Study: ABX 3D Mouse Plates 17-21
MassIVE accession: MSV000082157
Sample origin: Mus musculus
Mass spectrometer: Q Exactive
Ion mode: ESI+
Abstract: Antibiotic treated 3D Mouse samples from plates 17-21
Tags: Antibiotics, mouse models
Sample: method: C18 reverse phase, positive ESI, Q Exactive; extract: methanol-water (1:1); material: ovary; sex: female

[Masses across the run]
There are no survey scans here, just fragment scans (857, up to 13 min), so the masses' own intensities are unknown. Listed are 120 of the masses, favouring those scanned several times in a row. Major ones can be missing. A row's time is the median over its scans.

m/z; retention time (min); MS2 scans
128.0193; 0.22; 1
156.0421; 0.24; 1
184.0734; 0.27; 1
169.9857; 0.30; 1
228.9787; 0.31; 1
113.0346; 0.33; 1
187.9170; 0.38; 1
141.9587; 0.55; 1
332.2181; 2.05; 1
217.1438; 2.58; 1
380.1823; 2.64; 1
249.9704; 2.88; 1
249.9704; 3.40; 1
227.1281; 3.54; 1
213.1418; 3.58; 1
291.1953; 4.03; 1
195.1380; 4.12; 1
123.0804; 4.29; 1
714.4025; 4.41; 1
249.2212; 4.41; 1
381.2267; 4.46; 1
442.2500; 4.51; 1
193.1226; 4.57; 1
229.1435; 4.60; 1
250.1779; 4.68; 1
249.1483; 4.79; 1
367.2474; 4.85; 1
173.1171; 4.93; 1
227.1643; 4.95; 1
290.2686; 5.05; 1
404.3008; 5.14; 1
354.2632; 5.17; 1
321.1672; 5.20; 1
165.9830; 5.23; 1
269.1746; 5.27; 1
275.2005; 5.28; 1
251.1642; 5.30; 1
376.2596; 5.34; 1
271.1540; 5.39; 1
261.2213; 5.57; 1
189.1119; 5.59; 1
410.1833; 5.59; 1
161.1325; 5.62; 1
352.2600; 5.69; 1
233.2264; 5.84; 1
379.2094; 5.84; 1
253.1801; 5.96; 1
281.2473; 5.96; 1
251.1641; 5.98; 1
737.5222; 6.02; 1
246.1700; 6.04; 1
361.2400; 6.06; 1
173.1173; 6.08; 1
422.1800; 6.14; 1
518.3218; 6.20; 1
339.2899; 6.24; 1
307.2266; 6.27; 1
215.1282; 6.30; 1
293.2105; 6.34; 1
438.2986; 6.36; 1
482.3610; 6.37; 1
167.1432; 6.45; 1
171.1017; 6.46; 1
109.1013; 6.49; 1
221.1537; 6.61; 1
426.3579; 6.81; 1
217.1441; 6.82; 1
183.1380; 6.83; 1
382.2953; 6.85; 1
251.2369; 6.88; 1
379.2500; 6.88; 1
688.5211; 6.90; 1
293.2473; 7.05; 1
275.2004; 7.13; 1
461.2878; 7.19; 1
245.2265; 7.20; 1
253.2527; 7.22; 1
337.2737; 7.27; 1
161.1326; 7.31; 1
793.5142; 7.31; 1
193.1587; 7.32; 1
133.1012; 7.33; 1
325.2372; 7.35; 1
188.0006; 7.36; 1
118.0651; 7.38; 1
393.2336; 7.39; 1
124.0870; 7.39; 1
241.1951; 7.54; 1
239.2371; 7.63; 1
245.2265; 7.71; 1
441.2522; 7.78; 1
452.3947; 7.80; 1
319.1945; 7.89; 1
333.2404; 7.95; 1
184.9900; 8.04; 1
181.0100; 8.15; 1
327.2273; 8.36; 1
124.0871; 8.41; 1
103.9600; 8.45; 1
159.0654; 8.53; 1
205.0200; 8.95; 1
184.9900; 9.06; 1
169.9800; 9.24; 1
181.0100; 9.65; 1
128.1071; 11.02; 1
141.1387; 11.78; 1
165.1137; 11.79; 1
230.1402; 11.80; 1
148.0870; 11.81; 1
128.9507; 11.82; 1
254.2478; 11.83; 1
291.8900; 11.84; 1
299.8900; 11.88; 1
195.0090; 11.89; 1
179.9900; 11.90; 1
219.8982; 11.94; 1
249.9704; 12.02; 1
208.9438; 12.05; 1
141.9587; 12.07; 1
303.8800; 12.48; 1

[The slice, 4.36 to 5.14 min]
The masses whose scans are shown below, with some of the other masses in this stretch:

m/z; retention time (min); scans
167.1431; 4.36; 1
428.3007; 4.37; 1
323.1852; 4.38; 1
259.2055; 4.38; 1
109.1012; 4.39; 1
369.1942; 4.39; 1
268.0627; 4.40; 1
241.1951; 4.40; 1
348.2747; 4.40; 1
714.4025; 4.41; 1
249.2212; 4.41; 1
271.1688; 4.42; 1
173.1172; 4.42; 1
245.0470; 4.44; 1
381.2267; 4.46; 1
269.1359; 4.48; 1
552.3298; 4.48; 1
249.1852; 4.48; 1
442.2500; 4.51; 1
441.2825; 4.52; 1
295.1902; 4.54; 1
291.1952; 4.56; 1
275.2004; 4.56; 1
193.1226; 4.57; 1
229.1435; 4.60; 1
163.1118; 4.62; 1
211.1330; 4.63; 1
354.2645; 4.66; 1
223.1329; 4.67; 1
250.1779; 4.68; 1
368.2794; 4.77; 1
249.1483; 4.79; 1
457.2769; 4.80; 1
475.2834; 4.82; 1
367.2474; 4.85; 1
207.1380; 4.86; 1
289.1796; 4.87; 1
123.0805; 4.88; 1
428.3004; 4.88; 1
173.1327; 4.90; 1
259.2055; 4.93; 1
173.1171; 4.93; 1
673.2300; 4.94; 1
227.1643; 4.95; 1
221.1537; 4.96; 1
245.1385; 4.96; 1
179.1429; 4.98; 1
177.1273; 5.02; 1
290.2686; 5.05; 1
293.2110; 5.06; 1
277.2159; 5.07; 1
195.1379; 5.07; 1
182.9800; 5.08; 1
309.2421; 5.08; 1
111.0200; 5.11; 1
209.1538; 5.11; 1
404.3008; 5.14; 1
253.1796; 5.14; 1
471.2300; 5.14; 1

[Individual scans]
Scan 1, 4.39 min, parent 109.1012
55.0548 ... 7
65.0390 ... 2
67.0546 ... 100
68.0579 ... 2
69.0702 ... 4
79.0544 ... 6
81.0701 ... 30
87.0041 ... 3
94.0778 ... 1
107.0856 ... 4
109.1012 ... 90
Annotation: Composition C8H13+; not identified further.
Annotated peaks: 55.0548 C4H7+ (loss of C4H6); 67.0546 C5H7+ (loss of C3H6); 79.0544 C6H7+ (loss of C2H6); 81.0701 C6H9+ (loss of C2H4); 109.1012 precursor

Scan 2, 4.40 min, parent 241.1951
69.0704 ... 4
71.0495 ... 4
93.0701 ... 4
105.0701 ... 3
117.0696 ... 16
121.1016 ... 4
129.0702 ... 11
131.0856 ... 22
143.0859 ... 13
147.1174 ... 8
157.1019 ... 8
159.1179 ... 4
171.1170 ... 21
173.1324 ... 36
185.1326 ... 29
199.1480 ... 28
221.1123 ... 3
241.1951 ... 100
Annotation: Composition C18H25+; not identified further.
Annotated peaks: 69.0704 C5H9+; 93.0701 C7H9+; 105.0701 C8H9+; 117.0696 C9H9+; 121.1016 C9H13+; 129.0702 C10H9+; 131.0856 C10H11+; 143.0859 C11H11+ (loss of C7H14); 147.1174 C11H15+ (loss of C7H10); 157.1019 C12H13+ (loss of C6H12); 159.1179 C12H15+ (loss of C6H10); 171.1170 C13H15+ (loss of C5H10); 173.1324 C13H17+ (loss of C5H8); 185.1326 C14H17+ (loss of C4H8); 199.1480 C15H19+ (loss of C3H6); 241.1951 precursor

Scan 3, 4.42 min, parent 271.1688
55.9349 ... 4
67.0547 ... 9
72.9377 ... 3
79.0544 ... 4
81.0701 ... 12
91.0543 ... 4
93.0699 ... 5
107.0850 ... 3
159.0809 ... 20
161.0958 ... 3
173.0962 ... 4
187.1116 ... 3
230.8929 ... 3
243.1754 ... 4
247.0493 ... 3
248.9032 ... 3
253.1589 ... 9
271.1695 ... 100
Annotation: Composition C18H23O2+; not identified further.
Annotated peaks: 67.0547 C5H7+; 79.0544 C6H7+; 81.0701 C6H9+; 91.0543 C7H7+; 93.0699 C7H9+; 107.0850 C8H11+; 159.0809 C11H11O+; 161.0958 C11H13O+; 173.0962 C12H13O+ (loss of C6H10O); 187.1116 C13H15O+ (loss of C5H8O); 243.1754 C17H23O+ (loss of CO); 253.1589 C18H21O+ (loss of H2O); 271.1695 precursor

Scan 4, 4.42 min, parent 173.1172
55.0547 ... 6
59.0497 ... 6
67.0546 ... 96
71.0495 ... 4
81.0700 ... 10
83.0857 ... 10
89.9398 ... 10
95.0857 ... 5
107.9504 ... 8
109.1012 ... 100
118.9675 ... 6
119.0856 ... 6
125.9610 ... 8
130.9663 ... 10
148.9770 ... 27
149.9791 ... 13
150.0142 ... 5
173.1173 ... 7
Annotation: Ion C9H17O3+, likely [M+H]+ of C9H16O3; structure open.
Annotated peaks: 55.0547 C4H7+; 59.0497 C3H7O+; 67.0546 C5H7+; 71.0495 C4H7O+; 81.0700 C6H9+ (loss of C3H8O3); 83.0857 C6H11+ (loss of C3H6O3); 95.0857 C7H11+ (loss of C2H6O3); 109.1012 C8H13+ (loss of CH2O2 + H2O); 119.0856 C9H11+ (loss of 3 H2O); 173.1173 precursor

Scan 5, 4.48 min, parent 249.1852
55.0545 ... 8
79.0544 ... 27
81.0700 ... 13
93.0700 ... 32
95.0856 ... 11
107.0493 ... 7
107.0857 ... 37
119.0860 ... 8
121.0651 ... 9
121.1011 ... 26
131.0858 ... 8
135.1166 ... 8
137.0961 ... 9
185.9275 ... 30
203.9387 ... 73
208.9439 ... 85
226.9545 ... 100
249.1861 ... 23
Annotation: Ion formula probably C16H25O2+. Some main peaks are unassigned, so the spectrum may be mixed.

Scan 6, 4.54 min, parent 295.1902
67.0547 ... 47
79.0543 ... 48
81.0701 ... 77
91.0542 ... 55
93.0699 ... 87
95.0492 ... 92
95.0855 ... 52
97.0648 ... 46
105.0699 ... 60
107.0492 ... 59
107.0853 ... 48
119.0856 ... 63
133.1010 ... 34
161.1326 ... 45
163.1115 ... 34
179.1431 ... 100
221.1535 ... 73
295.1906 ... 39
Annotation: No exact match. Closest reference: Deoxyartemisinin, CC1CCC2C(C)C(=O)OC3OC4(C)CCC1C32O4 ([M+H]+ 267.1591), shifted by +28.0313 (+C2H4). That gives C17H26O4 ([M+H]+). The link is tentative.
Annotated peaks: 67.0547 C5H7+; 79.0543 C6H7+; 81.0701 C6H9+; 91.0542 C7H7+; 93.0699 C7H9+; 95.0492 C6H7O+; 95.0855 C7H11+; 97.0648 C6H9O+; 105.0699 C8H9+; 107.0492 C7H7O+; 107.0853 C8H11+; 119.0856 C9H11+; 133.1010 C10H13+; 161.1326 C12H17+; 163.1115 C11H15O+; 179.1431 C12H19O+; 295.1906 precursor

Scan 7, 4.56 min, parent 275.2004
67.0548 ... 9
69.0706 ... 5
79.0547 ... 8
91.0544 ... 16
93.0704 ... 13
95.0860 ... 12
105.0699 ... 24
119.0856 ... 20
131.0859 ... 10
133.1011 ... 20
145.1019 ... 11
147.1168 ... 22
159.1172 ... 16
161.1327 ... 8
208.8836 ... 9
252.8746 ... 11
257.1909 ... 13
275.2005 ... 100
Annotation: Composition C18H27O2+; not identified further.
Annotated peaks: 67.0548 C5H7+; 69.0706 C5H9+; 79.0547 C6H7+; 91.0544 C7H7+; 93.0704 C7H9+; 95.0860 C7H11+; 105.0699 C8H9+; 119.0856 C9H11+; 131.0859 C10H11+; 133.1011 C10H13+; 145.1019 C11H13+; 147.1168 C11H15+; 159.1172 C12H15+; 161.1327 C12H17+; 257.1909 C18H25O+ (loss of H2O); 275.2005 precursor

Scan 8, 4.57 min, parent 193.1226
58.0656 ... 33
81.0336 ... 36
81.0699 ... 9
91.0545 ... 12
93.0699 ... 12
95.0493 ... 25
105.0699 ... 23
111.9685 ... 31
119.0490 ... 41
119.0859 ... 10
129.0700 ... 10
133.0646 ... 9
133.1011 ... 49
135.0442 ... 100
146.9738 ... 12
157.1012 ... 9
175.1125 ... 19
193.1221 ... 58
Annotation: Composition C12H17O2+; not identified further.
Annotated peaks: 81.0336 C5H5O+; 81.0699 C6H9+; 91.0545 C7H7+; 93.0699 C7H9+; 95.0493 C6H7O+ (loss of C6H10O); 105.0699 C8H9+ (loss of C4H8O2); 119.0490 C8H7O+ (loss of C4H10O); 119.0859 C9H11+ (loss of C3H6O2); 129.0700 C10H9+; 133.0646 C9H9O+ (loss of C3H8O); 133.1011 C10H13+ (loss of C2H4O2); 135.0442 C8H7O2+ (loss of C4H10); 157.1012 C12H13+ (loss of 2 H2O); 175.1125 C12H15O+ (loss of H2O); 193.1221 precursor
Ranked candidates for C12H18O3 [M+H-H2O]+: 2-furan-octanoic acid, O=C(O)CCCCCCCc1ccco1, p=46%; Jasmonic acid, CCC=CCC1C(=O)CCC1CC(=O)O, p=5%; other, p=49%

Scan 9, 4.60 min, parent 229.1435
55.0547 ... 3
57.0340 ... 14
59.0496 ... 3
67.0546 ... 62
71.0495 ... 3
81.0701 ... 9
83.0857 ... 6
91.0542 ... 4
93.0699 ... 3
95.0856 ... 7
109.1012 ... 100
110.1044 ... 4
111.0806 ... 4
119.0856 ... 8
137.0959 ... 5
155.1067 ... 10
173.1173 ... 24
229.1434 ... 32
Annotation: Ion C12H21O4+, likely [M+H]+ of C12H20O4; structure open.
Annotated peaks: 57.0340 C3H5O+; 67.0546 C5H7+; 81.0701 C6H9+; 83.0857 C6H11+; 95.0856 C7H11+; 109.1012 C8H13+; 119.0856 C9H11+; 137.0959 C9H13O+ (loss of C3H8O3); 155.1067 C9H15O2+ (loss of C3H6O2); 173.1173 C9H17O3+ (loss of C3H4O); 229.1434 precursor

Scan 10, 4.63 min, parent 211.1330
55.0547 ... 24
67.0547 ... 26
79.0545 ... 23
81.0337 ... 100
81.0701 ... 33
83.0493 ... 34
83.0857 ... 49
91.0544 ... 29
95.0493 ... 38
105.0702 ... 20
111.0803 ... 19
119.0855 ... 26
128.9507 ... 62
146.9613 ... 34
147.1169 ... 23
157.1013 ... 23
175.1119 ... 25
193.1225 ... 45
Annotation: Ion C12H19O3+, likely [M+H]+ of C12H18O3; structure open.
Annotated peaks: 55.0547 C4H7+; 67.0547 C5H7+; 79.0545 C6H7+; 81.0337 C5H5O+; 81.0701 C6H9+; 83.0493 C5H7O+; 83.0857 C6H11+; 91.0544 C7H7+; 95.0493 C6H7O+; 105.0702 C8H9+; 111.0803 C7H11O+; 119.0855 C9H11+ (loss of C3H8O3); 147.1169 C11H15+ (loss of CH2O2 + H2O); 157.1013 C12H13+ (loss of 3 H2O); 175.1119 C12H15O+ (loss of 2 H2O); 193.1225 C12H17O2+ (loss of H2O)
Ranked candidates for C12H18O3 [M+H]+: 2-furan-octanoic acid, O=C(O)CCCCCCCc1ccco1, p=29%; other, p=71%

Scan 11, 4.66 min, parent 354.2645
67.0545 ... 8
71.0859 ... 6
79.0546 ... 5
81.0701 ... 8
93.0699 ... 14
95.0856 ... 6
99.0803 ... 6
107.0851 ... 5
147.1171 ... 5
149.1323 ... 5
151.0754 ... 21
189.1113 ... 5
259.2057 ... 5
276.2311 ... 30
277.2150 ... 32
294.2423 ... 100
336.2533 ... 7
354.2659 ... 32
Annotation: Composition C20H36NO4+; not identified further.
Annotated peaks: 67.0545 C5H7+; 71.0859 C5H11+; 79.0546 C6H7+; 81.0701 C6H9+; 93.0699 C7H9+; 95.0856 C7H11+; 99.0803 C6H11O+; 107.0851 C8H11+; 147.1171 C11H15+; 149.1323 C11H17+; 151.0754 C9H11O2+; 189.1113 C9H17O4+; 259.2057 C18H27O+; 294.2423 C18H32NO2+ (loss of C2H4O2); 336.2533 C20H34NO3+ (loss of H2O); 354.2659 precursor

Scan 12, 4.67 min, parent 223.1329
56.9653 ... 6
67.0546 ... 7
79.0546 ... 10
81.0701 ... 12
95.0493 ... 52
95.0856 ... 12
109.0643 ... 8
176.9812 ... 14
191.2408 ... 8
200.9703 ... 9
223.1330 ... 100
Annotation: Composition C13H19O3+; not identified further.
Annotated peaks: 67.0546 C5H7+; 79.0546 C6H7+; 81.0701 C6H9+; 95.0493 C6H7O+; 95.0856 C7H11+; 109.0643 C7H9O+; 223.1330 precursor

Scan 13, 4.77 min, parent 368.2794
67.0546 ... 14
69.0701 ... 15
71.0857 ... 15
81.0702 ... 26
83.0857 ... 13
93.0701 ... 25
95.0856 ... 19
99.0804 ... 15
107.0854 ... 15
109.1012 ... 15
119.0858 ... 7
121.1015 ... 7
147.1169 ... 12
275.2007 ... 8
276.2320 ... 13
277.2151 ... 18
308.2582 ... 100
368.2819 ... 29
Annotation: Composition C21H38NO4+; not identified further.
Annotated peaks: 67.0546 C5H7+; 69.0701 C5H9+; 71.0857 C5H11+; 81.0702 C6H9+; 83.0857 C6H11+; 93.0701 C7H9+; 95.0856 C7H11+; 99.0804 C6H11O+; 107.0854 C8H11+; 109.1012 C8H13+; 119.0858 C9H11+; 121.1015 C9H13+; 147.1169 C11H15+; 275.2007 C18H27O2+; 276.2320 C18H30NO+ (loss of C3H8O3); 308.2582 C19H34NO2+ (loss of C2H4O2); 368.2819 precursor

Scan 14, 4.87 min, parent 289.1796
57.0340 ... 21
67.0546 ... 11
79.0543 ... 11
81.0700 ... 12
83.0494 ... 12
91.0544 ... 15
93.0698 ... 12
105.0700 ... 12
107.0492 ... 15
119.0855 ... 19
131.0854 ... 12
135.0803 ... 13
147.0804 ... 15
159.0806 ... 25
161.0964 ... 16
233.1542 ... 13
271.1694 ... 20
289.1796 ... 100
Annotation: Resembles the [M+H-H2O]+ spectrum of FA 18:4;O (m/z 275.2006); the precursor differs by +O -H2. That gives C18H25O3+. The link is tentative.
Annotated peaks: 57.0340 C3H5O+; 67.0546 C5H7+; 79.0543 C6H7+; 81.0700 C6H9+; 83.0494 C5H7O+; 91.0544 C7H7+; 93.0698 C7H9+; 105.0700 C8H9+; 107.0492 C7H7O+; 119.0855 C9H11+; 131.0854 C10H11+; 135.0803 C9H11O+; 147.0804 C10H11O+; 159.0806 C11H11O+; 161.0964 C11H13O+; 233.1542 C15H21O2+ (loss of C3H4O); 271.1694 C18H23O2+ (loss of H2O); 289.1796 precursor

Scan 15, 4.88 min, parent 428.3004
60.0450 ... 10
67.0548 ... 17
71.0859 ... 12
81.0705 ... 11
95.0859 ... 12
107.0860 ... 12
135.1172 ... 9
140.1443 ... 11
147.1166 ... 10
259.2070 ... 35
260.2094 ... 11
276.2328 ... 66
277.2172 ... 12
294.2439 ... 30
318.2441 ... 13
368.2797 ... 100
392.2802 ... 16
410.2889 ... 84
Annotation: Ion C23H42NO6+, likely [M+H]+ of C23H41NO6; structure open.
Annotated peaks: 60.0450 C2H6NO+; 67.0548 C5H7+; 71.0859 C5H11+; 81.0705 C6H9+; 95.0859 C7H11+; 107.0860 C8H11+; 135.1172 C10H15+; 140.1443 C9H18N+; 147.1166 C11H15+; 276.2328 C18H30NO+; 277.2172 C18H29O2+; 294.2439 C18H32NO2+; 318.2441 C20H32NO2+; 368.2797 C21H38NO4+ (loss of C2H4O2); 392.2802 C23H38NO4+ (loss of 2 H2O); 410.2889 C23H40NO5+ (loss of H2O)

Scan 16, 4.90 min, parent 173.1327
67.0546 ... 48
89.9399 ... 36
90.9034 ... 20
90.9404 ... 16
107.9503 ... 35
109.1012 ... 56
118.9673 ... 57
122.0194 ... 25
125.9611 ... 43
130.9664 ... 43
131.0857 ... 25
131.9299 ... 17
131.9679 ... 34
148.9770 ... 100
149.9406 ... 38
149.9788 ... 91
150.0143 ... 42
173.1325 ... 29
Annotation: Ion formula probably C13H17+. The call may need more than this one scan. Some main peaks are unassigned, so the spectrum may be mixed.

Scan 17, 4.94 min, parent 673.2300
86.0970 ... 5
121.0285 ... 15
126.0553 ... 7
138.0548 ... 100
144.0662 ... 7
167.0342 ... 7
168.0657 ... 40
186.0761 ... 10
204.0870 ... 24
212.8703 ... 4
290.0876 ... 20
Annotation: Composition C25H41N2O19+; not identified further.
Annotated peaks: 86.0970 C5H12N+; 121.0285 C7H5O2+; 126.0553 C6H8NO2+; 138.0548 C7H8NO2+; 144.0662 C6H10NO3+; 167.0342 C8H7O4+; 168.0657 C8H10NO3+; 186.0761 C8H12NO4+; 204.0870 C8H14NO5+; 290.0876 C11H16NO8+
Ranked candidates for C25H42N2O20 [M+H-H2O]+: beta-Neup5Gc-(2->6)-Galp-(1->4)-GlcpNAc, CC(=O)NC1C(O)OC(CO)C(OC2OC(COC3(C(=O)O)CC(O)C(NC(=O)CO)C(C(O)C(O)CO)O3)C(O)C(O)C2O)C1O, p=9%; alpha-Neup5Gc-(2->3)-Galp-(1->4)-GlcNAcp, CC(=O)NC1C(O)OC(CO)C(OC2OC(CO)C(O)C(OC3(C(=O)O)CC(O)C(NC(=O)CO)C(C(O)C(O)CO)O3)C2O)C1O, p=4%; other, p=87%

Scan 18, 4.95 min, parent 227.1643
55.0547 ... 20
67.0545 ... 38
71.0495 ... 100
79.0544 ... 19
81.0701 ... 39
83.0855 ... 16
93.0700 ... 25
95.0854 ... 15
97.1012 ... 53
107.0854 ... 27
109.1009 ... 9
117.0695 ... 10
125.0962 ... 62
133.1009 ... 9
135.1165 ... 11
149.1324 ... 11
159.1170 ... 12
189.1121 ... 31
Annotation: Ion C13H23O3+, likely [M+H]+ of C13H22O3; structure open.
Annotated peaks: 55.0547 C4H7+; 67.0545 C5H7+; 71.0495 C4H7O+; 79.0544 C6H7+; 81.0701 C6H9+; 83.0855 C6H11+; 93.0700 C7H9+; 95.0854 C7H11+; 97.1012 C7H13+; 107.0854 C8H11+; 109.1009 C8H13+; 117.0695 C9H9+; 125.0962 C8H13O+; 133.1009 C10H13+; 135.1165 C10H15+ (loss of C3H8O3); 149.1324 C11H17+ (loss of C2H6O3); 159.1170 C12H15+

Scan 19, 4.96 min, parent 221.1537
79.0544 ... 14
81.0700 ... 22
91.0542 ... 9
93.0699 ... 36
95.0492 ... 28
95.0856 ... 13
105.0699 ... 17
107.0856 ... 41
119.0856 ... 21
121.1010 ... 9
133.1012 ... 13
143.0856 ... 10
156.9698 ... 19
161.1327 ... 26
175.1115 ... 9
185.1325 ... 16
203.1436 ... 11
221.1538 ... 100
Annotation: Composition C14H21O2+; not identified further.
Annotated peaks: 79.0544 C6H7+; 81.0700 C6H9+; 91.0542 C7H7+; 93.0699 C7H9+; 95.0492 C6H7O+; 95.0856 C7H11+; 105.0699 C8H9+; 107.0856 C8H11+; 119.0856 C9H11+; 121.1010 C9H13+; 133.1012 C10H13+ (loss of C4H8O2); 143.0856 C11H11+; 161.1327 C12H17+ (loss of C2H4O2); 175.1115 C12H15O+ (loss of C2H6O); 185.1325 C14H17+ (loss of 2 H2O); 203.1436 C14H19O+ (loss of H2O); 221.1538 precursor

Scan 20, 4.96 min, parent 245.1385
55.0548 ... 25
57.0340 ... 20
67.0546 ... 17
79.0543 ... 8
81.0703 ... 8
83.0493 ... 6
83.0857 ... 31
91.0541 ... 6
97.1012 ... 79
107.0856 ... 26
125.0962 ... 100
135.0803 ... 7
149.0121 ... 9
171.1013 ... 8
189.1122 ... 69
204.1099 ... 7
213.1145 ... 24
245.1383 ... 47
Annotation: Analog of Diethyl 2-methyl-3-oxosuccinate (CCOC(=O)C(=O)C(C)C(=O)OCC); mass difference +42.0470, +C3H6. So [M+H]+ of C12H20O5. The scaffold is a hypothesis.
Annotated peaks: 55.0548 C4H7+; 57.0340 C3H5O+; 67.0546 C5H7+; 79.0543 C6H7+; 81.0703 C6H9+; 83.0857 C6H11+; 97.1012 C7H13+; 107.0856 C8H11+; 125.0962 C8H13O+; 135.0803 C9H11O+; 171.1013 C9H15O3+ (loss of C3H6O2); 189.1122 C9H17O4+ (loss of C3H4O); 245.1383 precursor

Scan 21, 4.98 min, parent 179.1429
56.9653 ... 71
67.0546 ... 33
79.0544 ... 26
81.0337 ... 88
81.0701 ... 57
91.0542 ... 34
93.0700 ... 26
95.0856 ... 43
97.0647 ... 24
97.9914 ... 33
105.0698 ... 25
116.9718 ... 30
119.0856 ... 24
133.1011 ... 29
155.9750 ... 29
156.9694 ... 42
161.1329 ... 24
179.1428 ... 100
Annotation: Composition C12H19O+; not identified further.
Annotated peaks: 67.0546 C5H7+; 79.0544 C6H7+; 81.0337 C5H5O+ (loss of C7H14); 81.0701 C6H9+ (loss of C6H10O); 91.0542 C7H7+ (loss of C5H12O); 93.0700 C7H9+ (loss of C5H10O); 95.0856 C7H11+ (loss of C5H8O); 97.0647 C6H9O+ (loss of C6H10); 105.0698 C8H9+ (loss of C4H10O); 119.0856 C9H11+ (loss of C3H8O); 133.1011 C10H13+ (loss of C2H6O); 161.1329 C12H17+ (loss of H2O); 179.1428 precursor

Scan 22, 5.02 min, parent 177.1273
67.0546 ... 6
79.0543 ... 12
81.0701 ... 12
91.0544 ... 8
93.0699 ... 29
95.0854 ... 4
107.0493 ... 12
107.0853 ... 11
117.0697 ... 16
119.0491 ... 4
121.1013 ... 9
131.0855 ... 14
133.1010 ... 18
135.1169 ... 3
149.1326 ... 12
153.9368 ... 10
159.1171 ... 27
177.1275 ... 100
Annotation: Composition C12H17O+; not identified further.
Annotated peaks: 67.0546 C5H7+; 79.0543 C6H7+ (loss of C6H10O); 81.0701 C6H9+ (loss of C6H8O); 91.0544 C7H7+ (loss of C5H10O); 93.0699 C7H9+ (loss of C5H8O); 95.0854 C7H11+ (loss of C5H6O); 107.0493 C7H7O+ (loss of C5H10); 107.0853 C8H11+ (loss of C4H6O); 117.0697 C9H9+ (loss of C3H8O); 119.0491 C8H7O+ (loss of C4H10); 121.1013 C9H13+ (loss of C3H4O); 131.0855 C10H11+ (loss of C2H6O); 133.1010 C10H13+ (loss of C2H4O); 135.1169 C10H15+ (loss of C2H2O); 149.1326 C11H17+ (loss of CO); 159.1171 C12H15+ (loss of H2O); 177.1275 precursor

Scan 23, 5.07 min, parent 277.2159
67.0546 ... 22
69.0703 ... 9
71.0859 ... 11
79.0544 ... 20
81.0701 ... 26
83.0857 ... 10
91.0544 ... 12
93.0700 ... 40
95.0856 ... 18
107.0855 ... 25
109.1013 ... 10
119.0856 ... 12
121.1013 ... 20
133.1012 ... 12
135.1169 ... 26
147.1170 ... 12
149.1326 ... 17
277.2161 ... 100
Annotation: Composition C18H29O2+; not identified further.
Annotated peaks: 67.0546 C5H7+; 69.0703 C5H9+; 71.0859 C5H11+; 79.0544 C6H7+; 81.0701 C6H9+; 83.0857 C6H11+; 91.0544 C7H7+; 93.0700 C7H9+; 95.0856 C7H11+; 107.0855 C8H11+; 109.1013 C8H13+; 119.0856 C9H11+; 121.1013 C9H13+; 133.1012 C10H13+; 135.1169 C10H15+; 147.1170 C11H15+; 149.1326 C11H17+; 277.2161 precursor

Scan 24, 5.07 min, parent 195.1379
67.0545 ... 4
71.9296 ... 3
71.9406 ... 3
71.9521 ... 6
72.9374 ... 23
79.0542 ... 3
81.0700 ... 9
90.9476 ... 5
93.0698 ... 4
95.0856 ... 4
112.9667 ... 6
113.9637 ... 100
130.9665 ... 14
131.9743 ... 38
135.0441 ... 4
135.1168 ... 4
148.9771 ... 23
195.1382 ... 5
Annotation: Ion C12H19O2+, likely [M+H]+ of C12H18O2; structure open. Some main peaks are unassigned, so the spectrum may be mixed.

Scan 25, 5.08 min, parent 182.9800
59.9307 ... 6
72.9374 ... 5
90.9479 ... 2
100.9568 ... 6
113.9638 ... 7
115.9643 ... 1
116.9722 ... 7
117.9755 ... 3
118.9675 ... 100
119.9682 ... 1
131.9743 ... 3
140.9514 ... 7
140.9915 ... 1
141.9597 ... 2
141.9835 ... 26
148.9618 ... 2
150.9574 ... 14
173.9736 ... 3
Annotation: Likely inorganic or metal-containing ion.

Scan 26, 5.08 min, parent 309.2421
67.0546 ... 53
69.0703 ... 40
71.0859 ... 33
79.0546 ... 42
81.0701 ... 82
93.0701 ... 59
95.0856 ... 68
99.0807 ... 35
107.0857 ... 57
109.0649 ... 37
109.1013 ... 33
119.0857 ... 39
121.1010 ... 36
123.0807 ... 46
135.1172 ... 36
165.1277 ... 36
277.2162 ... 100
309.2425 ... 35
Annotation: Likely the lipid FA 18:3;O methyl ester (C19H32O3, [M+H]+).
Annotated peaks: 67.0546 C5H7+; 69.0703 C5H9+; 71.0859 C5H11+; 79.0546 C6H7+; 81.0701 C6H9+; 93.0701 C7H9+; 95.0856 C7H11+; 99.0807 C6H11O+; 107.0857 C8H11+; 109.0649 C7H9O+; 109.1013 C8H13+; 119.0857 C9H11+; 121.1010 C9H13+; 123.0807 C8H11O+; 135.1172 C10H15+; 165.1277 C11H17O+; 277.2162 C18H29O2+ (loss of CH4O); 309.2425 precursor

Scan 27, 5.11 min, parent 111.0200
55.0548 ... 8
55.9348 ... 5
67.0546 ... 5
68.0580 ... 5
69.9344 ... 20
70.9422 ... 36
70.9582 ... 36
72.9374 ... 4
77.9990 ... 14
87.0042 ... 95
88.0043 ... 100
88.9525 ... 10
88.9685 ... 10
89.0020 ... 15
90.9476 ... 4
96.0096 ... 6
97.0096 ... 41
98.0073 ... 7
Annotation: No annotation.

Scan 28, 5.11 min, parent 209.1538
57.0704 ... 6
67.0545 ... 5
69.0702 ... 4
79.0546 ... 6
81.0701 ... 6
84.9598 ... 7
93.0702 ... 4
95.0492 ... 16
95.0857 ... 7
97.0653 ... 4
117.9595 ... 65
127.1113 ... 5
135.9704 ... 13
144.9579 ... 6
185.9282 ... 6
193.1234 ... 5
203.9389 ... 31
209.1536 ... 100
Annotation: Composition C13H21O2+; not identified further. A better scan would help confirm this.

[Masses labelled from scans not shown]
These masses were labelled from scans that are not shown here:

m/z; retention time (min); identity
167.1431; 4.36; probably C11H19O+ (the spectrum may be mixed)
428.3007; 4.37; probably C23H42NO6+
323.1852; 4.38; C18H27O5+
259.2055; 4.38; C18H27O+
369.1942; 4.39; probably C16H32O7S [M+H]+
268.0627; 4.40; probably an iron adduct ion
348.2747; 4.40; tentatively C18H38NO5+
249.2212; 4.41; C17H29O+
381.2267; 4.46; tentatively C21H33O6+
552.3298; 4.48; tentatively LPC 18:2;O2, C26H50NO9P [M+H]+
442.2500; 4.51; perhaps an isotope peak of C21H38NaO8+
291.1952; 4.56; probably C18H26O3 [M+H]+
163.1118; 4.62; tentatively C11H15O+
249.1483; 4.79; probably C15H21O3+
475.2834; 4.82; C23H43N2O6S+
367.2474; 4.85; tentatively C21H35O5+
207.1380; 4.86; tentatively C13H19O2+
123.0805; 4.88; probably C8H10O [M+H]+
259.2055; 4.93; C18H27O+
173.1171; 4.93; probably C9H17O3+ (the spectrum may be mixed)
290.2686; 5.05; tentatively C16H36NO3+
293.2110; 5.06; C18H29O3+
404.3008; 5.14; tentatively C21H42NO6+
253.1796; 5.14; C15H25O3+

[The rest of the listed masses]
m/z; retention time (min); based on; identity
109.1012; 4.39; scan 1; C8H13+
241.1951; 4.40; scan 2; C18H25+
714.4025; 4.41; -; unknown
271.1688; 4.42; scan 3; C18H23O2+
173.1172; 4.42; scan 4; probably C9H16O3 [M+H]+
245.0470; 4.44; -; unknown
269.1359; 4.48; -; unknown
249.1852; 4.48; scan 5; tentatively C16H25O2+ (the spectrum may be mixed)
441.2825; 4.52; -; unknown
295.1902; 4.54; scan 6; probably C17H26O4 [M+H]+
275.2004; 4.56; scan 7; C18H27O2+
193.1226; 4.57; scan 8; C12H17O2+
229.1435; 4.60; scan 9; probably C12H20O4 [M+H]+
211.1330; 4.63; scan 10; probably C12H18O3 [M+H]+
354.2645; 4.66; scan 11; C20H36NO4+
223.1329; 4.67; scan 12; C13H19O3+
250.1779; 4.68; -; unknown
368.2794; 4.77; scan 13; C21H38NO4+
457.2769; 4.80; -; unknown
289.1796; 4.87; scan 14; C18H25O3+
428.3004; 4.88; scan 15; probably C23H41NO6 [M+H]+
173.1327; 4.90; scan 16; tentatively C13H17+ (the spectrum may be mixed)
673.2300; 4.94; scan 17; C25H41N2O19+
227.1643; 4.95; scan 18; probably C13H22O3 [M+H]+
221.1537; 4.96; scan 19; C14H21O2+
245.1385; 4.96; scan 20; probably C12H20O5 [M+H]+
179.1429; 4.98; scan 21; C12H19O+
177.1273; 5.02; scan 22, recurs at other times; C12H17O+ (perhaps background, or a peak's tail)
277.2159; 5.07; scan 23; C18H29O2+
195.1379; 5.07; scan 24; probably C12H18O2 [M+H]+ (the spectrum may be mixed)
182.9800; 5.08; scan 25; probably an inorganic or metal-containing ion
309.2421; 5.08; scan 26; likely FA 18:3;O methyl ester, C19H32O3 [M+H]+
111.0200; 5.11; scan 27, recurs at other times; unknown (perhaps background, or a peak's tail)
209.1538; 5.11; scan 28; probably C13H21O2+
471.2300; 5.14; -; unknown